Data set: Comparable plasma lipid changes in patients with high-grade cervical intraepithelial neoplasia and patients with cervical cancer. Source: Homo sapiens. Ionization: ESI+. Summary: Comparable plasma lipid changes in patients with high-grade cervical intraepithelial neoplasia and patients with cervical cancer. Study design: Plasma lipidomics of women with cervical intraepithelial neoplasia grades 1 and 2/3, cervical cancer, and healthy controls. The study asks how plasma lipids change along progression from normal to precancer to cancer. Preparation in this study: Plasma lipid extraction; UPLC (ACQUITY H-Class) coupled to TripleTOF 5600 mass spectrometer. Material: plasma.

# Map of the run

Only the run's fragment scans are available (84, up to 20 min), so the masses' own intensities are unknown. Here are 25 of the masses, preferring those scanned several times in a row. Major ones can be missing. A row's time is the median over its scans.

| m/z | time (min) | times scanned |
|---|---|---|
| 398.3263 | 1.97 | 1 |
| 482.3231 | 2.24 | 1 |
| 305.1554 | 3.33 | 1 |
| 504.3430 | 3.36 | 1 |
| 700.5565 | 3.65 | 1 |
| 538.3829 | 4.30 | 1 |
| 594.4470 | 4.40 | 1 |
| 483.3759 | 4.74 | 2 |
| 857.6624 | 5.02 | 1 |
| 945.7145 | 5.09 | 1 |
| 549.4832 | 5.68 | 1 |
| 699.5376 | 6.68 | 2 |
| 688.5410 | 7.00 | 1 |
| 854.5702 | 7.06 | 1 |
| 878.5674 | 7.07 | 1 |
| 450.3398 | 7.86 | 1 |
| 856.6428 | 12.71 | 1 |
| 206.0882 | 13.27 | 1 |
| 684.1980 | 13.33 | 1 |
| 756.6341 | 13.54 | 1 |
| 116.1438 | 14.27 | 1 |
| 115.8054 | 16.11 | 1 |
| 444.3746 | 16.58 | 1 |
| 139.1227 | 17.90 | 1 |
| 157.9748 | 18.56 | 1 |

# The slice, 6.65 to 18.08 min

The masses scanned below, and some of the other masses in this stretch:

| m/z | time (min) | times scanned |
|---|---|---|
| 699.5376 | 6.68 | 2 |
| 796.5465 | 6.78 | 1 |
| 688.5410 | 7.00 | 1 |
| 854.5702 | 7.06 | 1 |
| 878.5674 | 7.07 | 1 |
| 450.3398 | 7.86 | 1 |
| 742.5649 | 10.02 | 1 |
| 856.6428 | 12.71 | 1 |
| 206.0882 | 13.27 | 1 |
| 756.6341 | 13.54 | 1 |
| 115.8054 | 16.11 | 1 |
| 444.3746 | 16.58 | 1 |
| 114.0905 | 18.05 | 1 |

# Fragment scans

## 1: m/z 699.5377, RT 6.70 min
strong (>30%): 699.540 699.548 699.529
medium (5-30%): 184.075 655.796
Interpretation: C39H76N2O6P+; most likely C39H75N2O6P as [M+H]+. No structure assigned. This scan alone may not settle the call. (p = 0.74)

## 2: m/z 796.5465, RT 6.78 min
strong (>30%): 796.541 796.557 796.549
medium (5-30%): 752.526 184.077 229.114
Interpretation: C44H79NO9P+; most likely C44H78NO9P as [M+H]+. No structure assigned. (p = 0.81).
Fragment ions: 184.077 = C12H10NO+; 752.526 = C42H75NO8P+ (loss of C2H4O); 796.541 = C44H79NO9P+ (precursor); 796.549 = C44H79NO9P+ (precursor); 796.557 = C44H79NO9P+ (precursor)

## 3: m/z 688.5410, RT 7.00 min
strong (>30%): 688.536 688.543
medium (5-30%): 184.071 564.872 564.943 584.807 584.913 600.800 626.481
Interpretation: Reads as inorganic or metal-containing ion. (p = 0.65)

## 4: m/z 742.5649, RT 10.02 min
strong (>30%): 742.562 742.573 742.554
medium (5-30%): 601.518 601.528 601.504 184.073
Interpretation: Ion formula probably C40H82NNaO7P+. Another ion of the same compound would help confirm this. (p = 0.63).
Fragment ions: 601.528 = C36H74O4P+ (loss of C4H8NNaO3); 742.573 = C40H82NNaO7P+ (precursor)

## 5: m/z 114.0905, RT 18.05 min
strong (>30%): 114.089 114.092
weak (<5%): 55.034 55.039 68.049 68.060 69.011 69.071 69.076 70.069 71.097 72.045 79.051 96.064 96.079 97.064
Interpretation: Ion formula probably C6H12NO+. This scan alone may not settle the call.

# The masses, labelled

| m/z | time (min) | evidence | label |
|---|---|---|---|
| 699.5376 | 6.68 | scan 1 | probably C39H75N2O6P [M+H]+ |
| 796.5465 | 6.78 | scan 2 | probably C44H78NO9P [M+H]+ |
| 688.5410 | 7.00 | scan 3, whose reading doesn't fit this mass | unlabelled |
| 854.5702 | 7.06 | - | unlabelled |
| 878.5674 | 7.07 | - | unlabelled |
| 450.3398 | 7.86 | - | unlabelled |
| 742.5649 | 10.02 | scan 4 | tentatively C40H82NNaO7P+ |
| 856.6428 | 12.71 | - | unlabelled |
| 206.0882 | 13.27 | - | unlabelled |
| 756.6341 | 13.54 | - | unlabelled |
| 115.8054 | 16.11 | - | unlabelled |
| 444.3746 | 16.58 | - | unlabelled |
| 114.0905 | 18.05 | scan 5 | tentatively C6H12NO+ |